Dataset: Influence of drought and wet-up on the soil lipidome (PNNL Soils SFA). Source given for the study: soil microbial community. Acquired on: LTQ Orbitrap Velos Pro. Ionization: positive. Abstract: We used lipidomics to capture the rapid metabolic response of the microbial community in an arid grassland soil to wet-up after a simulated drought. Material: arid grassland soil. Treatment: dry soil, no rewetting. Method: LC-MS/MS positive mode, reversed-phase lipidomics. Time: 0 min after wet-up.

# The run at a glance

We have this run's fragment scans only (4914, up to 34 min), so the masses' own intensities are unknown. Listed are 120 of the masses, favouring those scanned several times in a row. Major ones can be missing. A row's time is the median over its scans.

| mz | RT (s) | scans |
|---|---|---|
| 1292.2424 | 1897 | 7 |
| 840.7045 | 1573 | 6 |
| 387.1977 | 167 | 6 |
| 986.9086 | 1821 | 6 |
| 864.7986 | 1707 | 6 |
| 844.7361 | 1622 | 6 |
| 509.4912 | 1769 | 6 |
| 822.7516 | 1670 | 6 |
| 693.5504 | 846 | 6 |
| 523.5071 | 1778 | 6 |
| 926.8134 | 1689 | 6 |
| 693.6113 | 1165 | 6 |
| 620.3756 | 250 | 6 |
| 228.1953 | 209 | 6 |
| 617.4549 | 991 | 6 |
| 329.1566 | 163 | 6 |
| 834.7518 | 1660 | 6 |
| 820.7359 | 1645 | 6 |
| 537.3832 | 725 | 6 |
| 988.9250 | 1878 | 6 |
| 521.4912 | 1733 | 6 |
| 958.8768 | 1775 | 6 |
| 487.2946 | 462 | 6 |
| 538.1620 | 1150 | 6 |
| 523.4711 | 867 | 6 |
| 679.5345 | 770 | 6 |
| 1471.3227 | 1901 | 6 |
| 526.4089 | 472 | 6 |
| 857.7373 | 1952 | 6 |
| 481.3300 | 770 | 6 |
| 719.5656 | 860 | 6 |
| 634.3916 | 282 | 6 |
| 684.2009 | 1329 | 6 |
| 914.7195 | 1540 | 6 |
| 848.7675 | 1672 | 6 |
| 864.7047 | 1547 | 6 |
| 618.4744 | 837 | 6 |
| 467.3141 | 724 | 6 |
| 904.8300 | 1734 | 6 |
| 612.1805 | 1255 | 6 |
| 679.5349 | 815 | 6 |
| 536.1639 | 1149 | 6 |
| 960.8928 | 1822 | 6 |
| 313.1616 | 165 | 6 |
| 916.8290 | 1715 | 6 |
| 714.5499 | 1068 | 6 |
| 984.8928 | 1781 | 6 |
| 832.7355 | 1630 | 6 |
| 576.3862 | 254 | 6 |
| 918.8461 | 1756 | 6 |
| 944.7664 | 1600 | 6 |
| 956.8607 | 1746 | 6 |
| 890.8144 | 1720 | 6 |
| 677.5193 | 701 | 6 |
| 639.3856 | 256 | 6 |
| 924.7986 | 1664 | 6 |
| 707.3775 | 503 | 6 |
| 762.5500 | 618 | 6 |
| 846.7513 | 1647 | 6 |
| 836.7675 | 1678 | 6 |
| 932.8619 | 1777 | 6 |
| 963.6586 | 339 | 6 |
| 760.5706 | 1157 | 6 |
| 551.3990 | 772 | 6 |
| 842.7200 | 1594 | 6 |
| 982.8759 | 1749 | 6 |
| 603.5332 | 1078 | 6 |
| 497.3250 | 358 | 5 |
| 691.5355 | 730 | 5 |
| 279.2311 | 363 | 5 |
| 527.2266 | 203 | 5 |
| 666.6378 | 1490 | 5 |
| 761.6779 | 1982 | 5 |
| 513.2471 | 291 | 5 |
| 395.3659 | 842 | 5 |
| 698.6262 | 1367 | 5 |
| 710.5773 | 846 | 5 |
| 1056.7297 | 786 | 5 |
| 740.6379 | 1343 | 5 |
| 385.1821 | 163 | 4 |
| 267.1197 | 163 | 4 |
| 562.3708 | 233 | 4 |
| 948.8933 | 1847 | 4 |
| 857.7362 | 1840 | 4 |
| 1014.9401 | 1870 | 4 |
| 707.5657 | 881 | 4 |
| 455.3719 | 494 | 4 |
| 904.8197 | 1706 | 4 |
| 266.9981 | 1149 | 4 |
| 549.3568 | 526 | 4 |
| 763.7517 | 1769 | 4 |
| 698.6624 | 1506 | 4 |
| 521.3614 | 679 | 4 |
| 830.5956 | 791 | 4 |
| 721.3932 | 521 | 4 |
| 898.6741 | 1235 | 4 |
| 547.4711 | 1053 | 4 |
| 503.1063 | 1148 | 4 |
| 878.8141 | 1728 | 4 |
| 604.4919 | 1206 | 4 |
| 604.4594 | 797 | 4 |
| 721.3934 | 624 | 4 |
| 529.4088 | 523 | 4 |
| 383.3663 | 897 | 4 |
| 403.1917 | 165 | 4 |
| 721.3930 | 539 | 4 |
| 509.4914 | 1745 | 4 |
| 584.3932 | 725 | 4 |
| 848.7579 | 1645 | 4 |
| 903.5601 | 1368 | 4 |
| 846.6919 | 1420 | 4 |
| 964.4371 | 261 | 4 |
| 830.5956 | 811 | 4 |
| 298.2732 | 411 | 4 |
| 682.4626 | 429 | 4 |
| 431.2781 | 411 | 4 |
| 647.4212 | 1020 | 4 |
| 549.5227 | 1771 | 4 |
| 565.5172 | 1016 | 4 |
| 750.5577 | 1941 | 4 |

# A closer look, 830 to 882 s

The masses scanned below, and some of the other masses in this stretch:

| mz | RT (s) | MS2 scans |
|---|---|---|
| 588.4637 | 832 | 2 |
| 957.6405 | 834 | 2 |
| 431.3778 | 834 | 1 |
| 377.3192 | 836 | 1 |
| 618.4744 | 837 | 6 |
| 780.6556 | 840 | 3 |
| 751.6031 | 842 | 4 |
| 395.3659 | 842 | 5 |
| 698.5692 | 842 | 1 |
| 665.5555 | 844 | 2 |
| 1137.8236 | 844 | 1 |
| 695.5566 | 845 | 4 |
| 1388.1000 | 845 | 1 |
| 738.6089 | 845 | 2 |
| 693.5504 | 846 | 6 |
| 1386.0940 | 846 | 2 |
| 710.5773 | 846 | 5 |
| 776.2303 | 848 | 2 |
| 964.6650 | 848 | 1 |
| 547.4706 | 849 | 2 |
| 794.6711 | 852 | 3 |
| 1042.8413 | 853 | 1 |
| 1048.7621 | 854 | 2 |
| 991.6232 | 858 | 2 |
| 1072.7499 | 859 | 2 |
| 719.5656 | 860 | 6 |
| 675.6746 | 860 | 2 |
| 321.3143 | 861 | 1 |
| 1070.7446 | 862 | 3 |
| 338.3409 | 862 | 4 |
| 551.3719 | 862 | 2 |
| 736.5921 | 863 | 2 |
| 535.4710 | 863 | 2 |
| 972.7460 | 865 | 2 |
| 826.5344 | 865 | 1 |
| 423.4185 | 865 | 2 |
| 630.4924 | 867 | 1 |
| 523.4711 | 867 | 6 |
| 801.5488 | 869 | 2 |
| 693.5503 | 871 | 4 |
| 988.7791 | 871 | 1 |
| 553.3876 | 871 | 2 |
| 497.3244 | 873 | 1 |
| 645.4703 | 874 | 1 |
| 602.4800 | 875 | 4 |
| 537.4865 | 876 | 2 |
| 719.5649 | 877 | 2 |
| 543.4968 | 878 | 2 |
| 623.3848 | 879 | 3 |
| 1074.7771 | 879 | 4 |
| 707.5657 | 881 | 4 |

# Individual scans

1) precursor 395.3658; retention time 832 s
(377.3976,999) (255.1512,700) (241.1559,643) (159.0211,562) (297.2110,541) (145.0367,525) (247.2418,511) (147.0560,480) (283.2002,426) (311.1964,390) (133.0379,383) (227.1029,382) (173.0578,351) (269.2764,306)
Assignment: Ion formula probably C29H47+. A better scan would help confirm this. Much of the strong signal is not assigned to this ion.

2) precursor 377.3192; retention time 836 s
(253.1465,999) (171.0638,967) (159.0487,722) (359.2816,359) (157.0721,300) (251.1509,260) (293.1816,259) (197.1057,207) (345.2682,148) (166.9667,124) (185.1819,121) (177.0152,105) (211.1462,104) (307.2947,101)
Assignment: Composition C28H41+; not identified further. A better scan would help confirm this. Much of the strong signal is not assigned to this ion.

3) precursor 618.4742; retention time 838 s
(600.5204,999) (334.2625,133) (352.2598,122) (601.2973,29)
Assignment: Composition C34H68NO6S+; not identified further. A better scan would help confirm this. Much of the strong signal is not assigned to this ion.

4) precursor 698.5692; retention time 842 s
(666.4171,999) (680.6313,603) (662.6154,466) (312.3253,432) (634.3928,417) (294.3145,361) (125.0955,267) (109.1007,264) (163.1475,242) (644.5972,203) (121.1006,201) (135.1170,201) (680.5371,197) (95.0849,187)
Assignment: Small ions: 163.1475 C12H19+, 135.1170 C10H15+, 121.1006 C9H13+, 109.1007 C8H13+, 95.0849 C7H11+. No confident formula. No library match.

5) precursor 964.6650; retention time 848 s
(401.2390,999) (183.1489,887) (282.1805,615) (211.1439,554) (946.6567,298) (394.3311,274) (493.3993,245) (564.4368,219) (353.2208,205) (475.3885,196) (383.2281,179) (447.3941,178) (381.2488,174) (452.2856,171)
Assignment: [M+H]+ of C50H89N7O11; probably Peptidolipin NA, CCCCCCCCCCCCCCCCCC1CC(=O)NC(C(C)O)C(=O)NC(C(C)C)C(=O)NC(C)C(=O)N2CCCC2C(=O)NC(C(C)CC)C(=O)NC(C)C(=O)NC(C(C)O)C(=O)O1 or a near isomer. Likely class: Peptidomimetics.
Annotated peaks:
m/z 183.1489 C10H19N2O+
m/z 211.1439 C11H19N2O2+
m/z 282.1805 C14H24N3O3+
m/z 353.2208 C22H29N2O2+
m/z 394.3311 C24H44NO3+
m/z 447.3941 C28H51N2O2+
m/z 475.3885 C29H51N2O3+
m/z 946.6567 C50H88N7O10+ (loss of H2O)

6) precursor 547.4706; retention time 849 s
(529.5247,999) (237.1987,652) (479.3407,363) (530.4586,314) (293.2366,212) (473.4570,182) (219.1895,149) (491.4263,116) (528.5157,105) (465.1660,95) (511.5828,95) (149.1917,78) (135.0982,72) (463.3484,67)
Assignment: Composition C35H63O4+; not identified further. A better scan would help confirm this. Much of the strong signal is not assigned to this ion.

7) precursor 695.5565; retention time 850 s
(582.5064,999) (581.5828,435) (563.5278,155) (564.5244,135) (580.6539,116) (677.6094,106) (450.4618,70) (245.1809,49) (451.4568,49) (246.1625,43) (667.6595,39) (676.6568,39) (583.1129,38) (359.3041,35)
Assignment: Likely inorganic or metal-containing ion.

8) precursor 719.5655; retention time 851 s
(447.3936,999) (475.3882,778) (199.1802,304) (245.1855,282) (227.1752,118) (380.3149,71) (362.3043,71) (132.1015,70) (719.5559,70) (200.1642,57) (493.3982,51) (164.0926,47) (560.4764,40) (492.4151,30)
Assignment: Small ions: 132.1015 C6H14NO2+. Tentative formulas, best first: C39H80N2O7P+ 0.20. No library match.

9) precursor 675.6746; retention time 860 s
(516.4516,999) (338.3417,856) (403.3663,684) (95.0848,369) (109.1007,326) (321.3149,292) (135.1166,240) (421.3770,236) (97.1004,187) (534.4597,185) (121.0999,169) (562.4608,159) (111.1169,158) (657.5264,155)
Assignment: Ion formula probably C44H87N2O2+. Another ion of the same compound would help confirm this.
Annotated peaks:
m/z 95.0848 C7H11+
m/z 97.1004 C7H13+
m/z 109.1007 C8H13+
m/z 111.1169 C8H15+
m/z 121.0999 C9H13+
m/z 135.1166 C10H15+
m/z 321.3149 C22H41O+
m/z 338.3417 C22H44NO+
m/z 421.3770 C26H49N2O2+

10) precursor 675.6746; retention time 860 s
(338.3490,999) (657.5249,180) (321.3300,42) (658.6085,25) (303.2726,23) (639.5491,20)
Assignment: Ion formula probably C44H87N2O2+. Another ion of the same compound would help confirm this. Much of the strong signal is not assigned to this ion.

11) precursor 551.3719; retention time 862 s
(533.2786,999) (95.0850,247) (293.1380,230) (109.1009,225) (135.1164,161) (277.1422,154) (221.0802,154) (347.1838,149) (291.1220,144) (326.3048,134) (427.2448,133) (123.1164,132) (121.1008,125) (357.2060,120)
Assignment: Ion formula probably C35H51O5+. A better scan would help confirm this.
Annotated peaks:
m/z 95.0850 C7H11+
m/z 109.1009 C8H13+
m/z 121.1008 C9H13+
m/z 123.1164 C9H15+
m/z 135.1164 C10H15+
m/z 221.0802 C12H13O4+
m/z 277.1422 C16H21O4+
m/z 291.1220 C16H19O5+
m/z 293.1380 C16H21O5+
m/z 347.1838 C20H27O5+
m/z 357.2060 C22H29O4+ (loss of C13H22O)
m/z 427.2448 C26H35O5+ (loss of C9H16)

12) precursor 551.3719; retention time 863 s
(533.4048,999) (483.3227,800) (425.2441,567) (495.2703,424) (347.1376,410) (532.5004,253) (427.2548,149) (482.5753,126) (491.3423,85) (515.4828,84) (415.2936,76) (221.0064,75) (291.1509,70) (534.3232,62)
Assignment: Ion formula probably C35H51O5+. A better scan would help confirm this. Much of the strong signal is not assigned to this ion.

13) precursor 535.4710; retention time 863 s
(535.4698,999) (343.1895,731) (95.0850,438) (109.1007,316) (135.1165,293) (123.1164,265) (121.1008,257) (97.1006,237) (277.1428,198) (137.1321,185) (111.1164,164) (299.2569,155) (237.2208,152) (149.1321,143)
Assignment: Small ions: 149.1321 C11H17+, 137.1321 C10H17+, 135.1165 C10H15+, 123.1164 C9H15+, 121.1008 C9H13+, 111.1164 C8H15+, 109.1007 C8H13+, 97.1006 C7H13+, 95.0850 C7H11+. No confident formula. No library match.

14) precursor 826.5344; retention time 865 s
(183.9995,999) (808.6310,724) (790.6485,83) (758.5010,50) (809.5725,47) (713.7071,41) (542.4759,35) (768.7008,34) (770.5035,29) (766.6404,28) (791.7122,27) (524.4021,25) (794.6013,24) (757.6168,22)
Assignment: Tentatively the lipid PC 40:10 (C48H76NO8P, [M+H]+). A better scan would help confirm this.
Annotated peaks:
m/z 183.9995 C3H7NO6P+

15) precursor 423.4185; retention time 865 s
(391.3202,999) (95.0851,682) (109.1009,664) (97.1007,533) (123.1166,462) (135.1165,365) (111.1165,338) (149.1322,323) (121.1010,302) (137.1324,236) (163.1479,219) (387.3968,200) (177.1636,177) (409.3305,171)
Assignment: Mass differences fit 2 H2O to 387.3968. Small ions: 163.1479 C12H19+, 149.1322 C11H17+, 137.1324 C10H17+, 135.1165 C10H15+, 123.1166 C9H15+, 121.1010 C9H13+, 111.1165 C8H15+, 109.1009 C8H13+, 97.1007 C7H13+, 95.0851 C7H11+. No confident formula. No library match.

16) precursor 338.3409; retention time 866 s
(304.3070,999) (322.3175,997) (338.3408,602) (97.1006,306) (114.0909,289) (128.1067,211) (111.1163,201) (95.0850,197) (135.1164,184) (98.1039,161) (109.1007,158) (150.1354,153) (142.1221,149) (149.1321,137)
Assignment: Composition C22H44NO+; not identified further.

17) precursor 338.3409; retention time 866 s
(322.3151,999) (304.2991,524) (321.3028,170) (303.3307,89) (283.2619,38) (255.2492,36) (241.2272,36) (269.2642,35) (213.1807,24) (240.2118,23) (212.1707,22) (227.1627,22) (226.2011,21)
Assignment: Ion formula probably C22H44NO+. Much of the strong signal is not assigned to this ion.

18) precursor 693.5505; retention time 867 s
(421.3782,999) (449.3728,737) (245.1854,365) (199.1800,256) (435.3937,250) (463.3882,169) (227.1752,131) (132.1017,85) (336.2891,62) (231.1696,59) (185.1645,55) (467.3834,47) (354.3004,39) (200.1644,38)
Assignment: Small ions: 132.1017 C6H14NO2+. Tentative formulas, best first: C37H78N2O7P+ 0.28. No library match.

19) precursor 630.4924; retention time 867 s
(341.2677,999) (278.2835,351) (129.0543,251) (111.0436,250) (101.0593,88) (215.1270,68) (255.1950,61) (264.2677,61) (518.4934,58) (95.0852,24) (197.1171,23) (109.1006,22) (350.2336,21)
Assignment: Composition C35H68NO8+; not identified further. Likely class: Fatty Acyls.
Annotated peaks:
m/z 101.0593 C5H9O2+
m/z 111.0436 C6H7O2+
m/z 129.0543 C6H9O3+
m/z 215.1270 C11H19O4+
m/z 255.1950 C15H27O3+
m/z 264.2677 C18H34N+
m/z 278.2835 C19H36N+
m/z 341.2677 C20H37O4+
m/z 518.4934 C34H64NO2+ (loss of CH4O6)

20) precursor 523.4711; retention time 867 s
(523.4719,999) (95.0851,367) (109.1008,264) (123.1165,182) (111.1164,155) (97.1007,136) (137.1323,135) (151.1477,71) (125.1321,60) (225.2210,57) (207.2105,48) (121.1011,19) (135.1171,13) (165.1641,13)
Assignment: Ion formula probably C33H63O4+.
Annotated peaks:
m/z 95.0851 C7H11+
m/z 97.1007 C7H13+
m/z 109.1008 C8H13+
m/z 111.1164 C8H15+
m/z 121.1011 C9H13+
m/z 123.1165 C9H15+
m/z 125.1321 C9H17+
m/z 137.1323 C10H17+
m/z 151.1477 C11H19+
m/z 207.2105 C15H27+
m/z 225.2210 C15H29O+
m/z 523.4719 precursor

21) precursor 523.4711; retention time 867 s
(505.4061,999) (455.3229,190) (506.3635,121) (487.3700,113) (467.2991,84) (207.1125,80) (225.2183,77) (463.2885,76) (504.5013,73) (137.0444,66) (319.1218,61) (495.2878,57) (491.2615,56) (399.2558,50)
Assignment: Composition C33H63O4+; not identified further. A better scan would help confirm this.

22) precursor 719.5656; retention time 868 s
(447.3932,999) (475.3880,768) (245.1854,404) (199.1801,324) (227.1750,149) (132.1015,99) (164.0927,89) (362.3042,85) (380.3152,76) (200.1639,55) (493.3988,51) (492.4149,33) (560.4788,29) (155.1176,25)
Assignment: Small ions: 132.1015 C6H14NO2+. Tentative formulas, best first: C39H80N2O7P+ 0.21. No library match.

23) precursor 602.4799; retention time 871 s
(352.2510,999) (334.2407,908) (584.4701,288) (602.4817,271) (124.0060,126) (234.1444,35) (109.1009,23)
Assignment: Ion formula probably C34H68NO5S+. A better scan would help confirm this.
Annotated peaks:
m/z 124.0060 C2H6NO3S+
m/z 334.2407 C17H36NO3S+
m/z 352.2510 C17H38NO4S+
m/z 584.4701 C34H66NO4S+ (loss of H2O)
m/z 602.4817 precursor

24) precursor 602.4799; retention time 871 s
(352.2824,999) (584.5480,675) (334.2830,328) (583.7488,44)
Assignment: Ion formula probably C34H68NO5S+. A better scan would help confirm this.

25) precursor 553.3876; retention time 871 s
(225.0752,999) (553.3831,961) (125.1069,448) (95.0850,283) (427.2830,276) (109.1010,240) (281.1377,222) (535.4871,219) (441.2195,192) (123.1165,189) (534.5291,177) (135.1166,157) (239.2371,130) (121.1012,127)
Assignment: Likely formula C35H52O5 ([M+H]+, ion C35H53O5+).
Annotated peaks:
m/z 95.0850 C7H11+
m/z 109.1010 C8H13+
m/z 121.1012 C9H13+
m/z 123.1165 C9H15+
m/z 135.1166 C10H15+
m/z 225.0752 C11H13O5+
m/z 239.2371 C16H31O+
m/z 281.1377 C15H21O5+
m/z 427.2830 C27H39O4+ (loss of C8H14O)
m/z 553.3831 precursor

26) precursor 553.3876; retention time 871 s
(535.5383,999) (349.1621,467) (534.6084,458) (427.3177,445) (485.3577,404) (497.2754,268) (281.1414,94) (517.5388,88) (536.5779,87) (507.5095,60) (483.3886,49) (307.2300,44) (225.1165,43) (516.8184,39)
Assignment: Ion formula probably C35H53O5+. A better scan would help confirm this. Much of the strong signal is not assigned to this ion.

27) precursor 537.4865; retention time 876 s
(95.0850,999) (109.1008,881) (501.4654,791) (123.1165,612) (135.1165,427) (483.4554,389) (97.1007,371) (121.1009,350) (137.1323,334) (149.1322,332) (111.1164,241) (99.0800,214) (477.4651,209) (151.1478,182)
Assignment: Composition C34H65O4+; not identified further. Likely class: Fatty Acyls.
Annotated peaks:
m/z 95.0850 C7H11+
m/z 97.1007 C7H13+
m/z 99.0800 C6H11O+
m/z 109.1008 C8H13+
m/z 111.1164 C8H15+
m/z 121.1009 C9H13+
m/z 123.1165 C9H15+
m/z 135.1165 C10H15+
m/z 137.1323 C10H17+
m/z 149.1322 C11H17+
m/z 151.1478 C11H19+
m/z 477.4651 C32H61O2+ (loss of C2H4O2)
m/z 483.4554 C34H59O+ (loss of 3 H2O)
m/z 501.4654 C34H61O2+ (loss of 2 H2O)

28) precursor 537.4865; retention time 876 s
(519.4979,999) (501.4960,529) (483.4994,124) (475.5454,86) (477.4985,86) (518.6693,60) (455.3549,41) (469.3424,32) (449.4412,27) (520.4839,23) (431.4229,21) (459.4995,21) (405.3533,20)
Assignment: Composition C34H65O4+; not identified further. A better scan would help confirm this. Much of the strong signal is not assigned to this ion.

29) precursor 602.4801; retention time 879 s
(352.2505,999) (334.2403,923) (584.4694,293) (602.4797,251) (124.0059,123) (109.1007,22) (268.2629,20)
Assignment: Ion formula probably C34H68NO5S+. A better scan would help confirm this.
Annotated peaks:
m/z 124.0059 C2H6NO3S+
m/z 334.2403 C17H36NO3S+
m/z 352.2505 C17H38NO4S+
m/z 584.4694 C34H66NO4S+ (loss of H2O)
m/z 602.4797 precursor

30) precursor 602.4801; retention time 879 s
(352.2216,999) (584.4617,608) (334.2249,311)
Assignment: Ion formula probably C34H68NO5S+. A better scan would help confirm this. Much of the strong signal is not assigned to this ion.

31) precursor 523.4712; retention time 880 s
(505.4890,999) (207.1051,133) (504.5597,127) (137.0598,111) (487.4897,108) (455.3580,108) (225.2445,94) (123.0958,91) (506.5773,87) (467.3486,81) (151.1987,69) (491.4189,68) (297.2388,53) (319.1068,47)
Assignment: Composition C33H63O4+; not identified further. A better scan would help confirm this.

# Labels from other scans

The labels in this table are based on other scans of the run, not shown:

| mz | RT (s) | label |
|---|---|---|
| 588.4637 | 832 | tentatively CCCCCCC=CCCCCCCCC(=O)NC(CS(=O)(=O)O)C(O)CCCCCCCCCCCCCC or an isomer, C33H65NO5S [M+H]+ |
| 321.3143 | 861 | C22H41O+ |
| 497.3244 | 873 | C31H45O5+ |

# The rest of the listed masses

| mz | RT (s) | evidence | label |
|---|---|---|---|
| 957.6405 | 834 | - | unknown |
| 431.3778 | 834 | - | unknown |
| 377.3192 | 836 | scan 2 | probably C28H41+ (the spectrum may be mixed) |
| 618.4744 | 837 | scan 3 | probably C34H68NO6S+ (the spectrum may be mixed) |
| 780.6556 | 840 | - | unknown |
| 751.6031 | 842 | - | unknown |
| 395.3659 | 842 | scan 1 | tentatively C29H47+ (the spectrum may be mixed) |
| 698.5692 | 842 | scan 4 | unknown |
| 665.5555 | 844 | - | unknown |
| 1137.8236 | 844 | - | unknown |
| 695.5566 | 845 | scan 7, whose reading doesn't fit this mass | unknown |
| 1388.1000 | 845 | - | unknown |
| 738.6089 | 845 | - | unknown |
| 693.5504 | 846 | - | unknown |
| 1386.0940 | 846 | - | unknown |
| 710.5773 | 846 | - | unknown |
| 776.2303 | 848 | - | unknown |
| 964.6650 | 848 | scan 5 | likely Peptidolipin NA or an isomer, C50H89N7O11 [M+H]+ |
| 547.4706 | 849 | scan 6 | probably C35H63O4+ (the spectrum may be mixed) |
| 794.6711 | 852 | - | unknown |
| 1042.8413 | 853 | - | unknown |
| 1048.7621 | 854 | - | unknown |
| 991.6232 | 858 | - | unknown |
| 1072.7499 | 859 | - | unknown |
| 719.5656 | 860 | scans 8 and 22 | unknown |
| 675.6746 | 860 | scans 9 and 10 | tentatively C44H87N2O2+ |
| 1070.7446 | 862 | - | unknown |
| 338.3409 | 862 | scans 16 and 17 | probably C22H44NO+ |
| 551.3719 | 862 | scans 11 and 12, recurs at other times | tentatively C35H51O5+ (perhaps background, or a peak's tail) |
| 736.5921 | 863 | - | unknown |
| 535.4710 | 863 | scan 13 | unknown |
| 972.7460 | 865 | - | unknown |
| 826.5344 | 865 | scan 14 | tentatively PC 40:10, C48H76NO8P [M+H]+ |
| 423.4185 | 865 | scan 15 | unknown |
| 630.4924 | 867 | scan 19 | C35H68NO8+ |
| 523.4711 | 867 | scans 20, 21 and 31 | tentatively C33H63O4+ |
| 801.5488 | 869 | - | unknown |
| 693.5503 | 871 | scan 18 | unknown |
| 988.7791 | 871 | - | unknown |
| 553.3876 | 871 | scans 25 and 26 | probably C35H52O5 [M+H]+ |
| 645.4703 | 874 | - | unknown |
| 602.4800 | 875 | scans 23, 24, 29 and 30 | tentatively C34H68NO5S+ |
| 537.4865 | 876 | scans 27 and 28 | C34H65O4+ |
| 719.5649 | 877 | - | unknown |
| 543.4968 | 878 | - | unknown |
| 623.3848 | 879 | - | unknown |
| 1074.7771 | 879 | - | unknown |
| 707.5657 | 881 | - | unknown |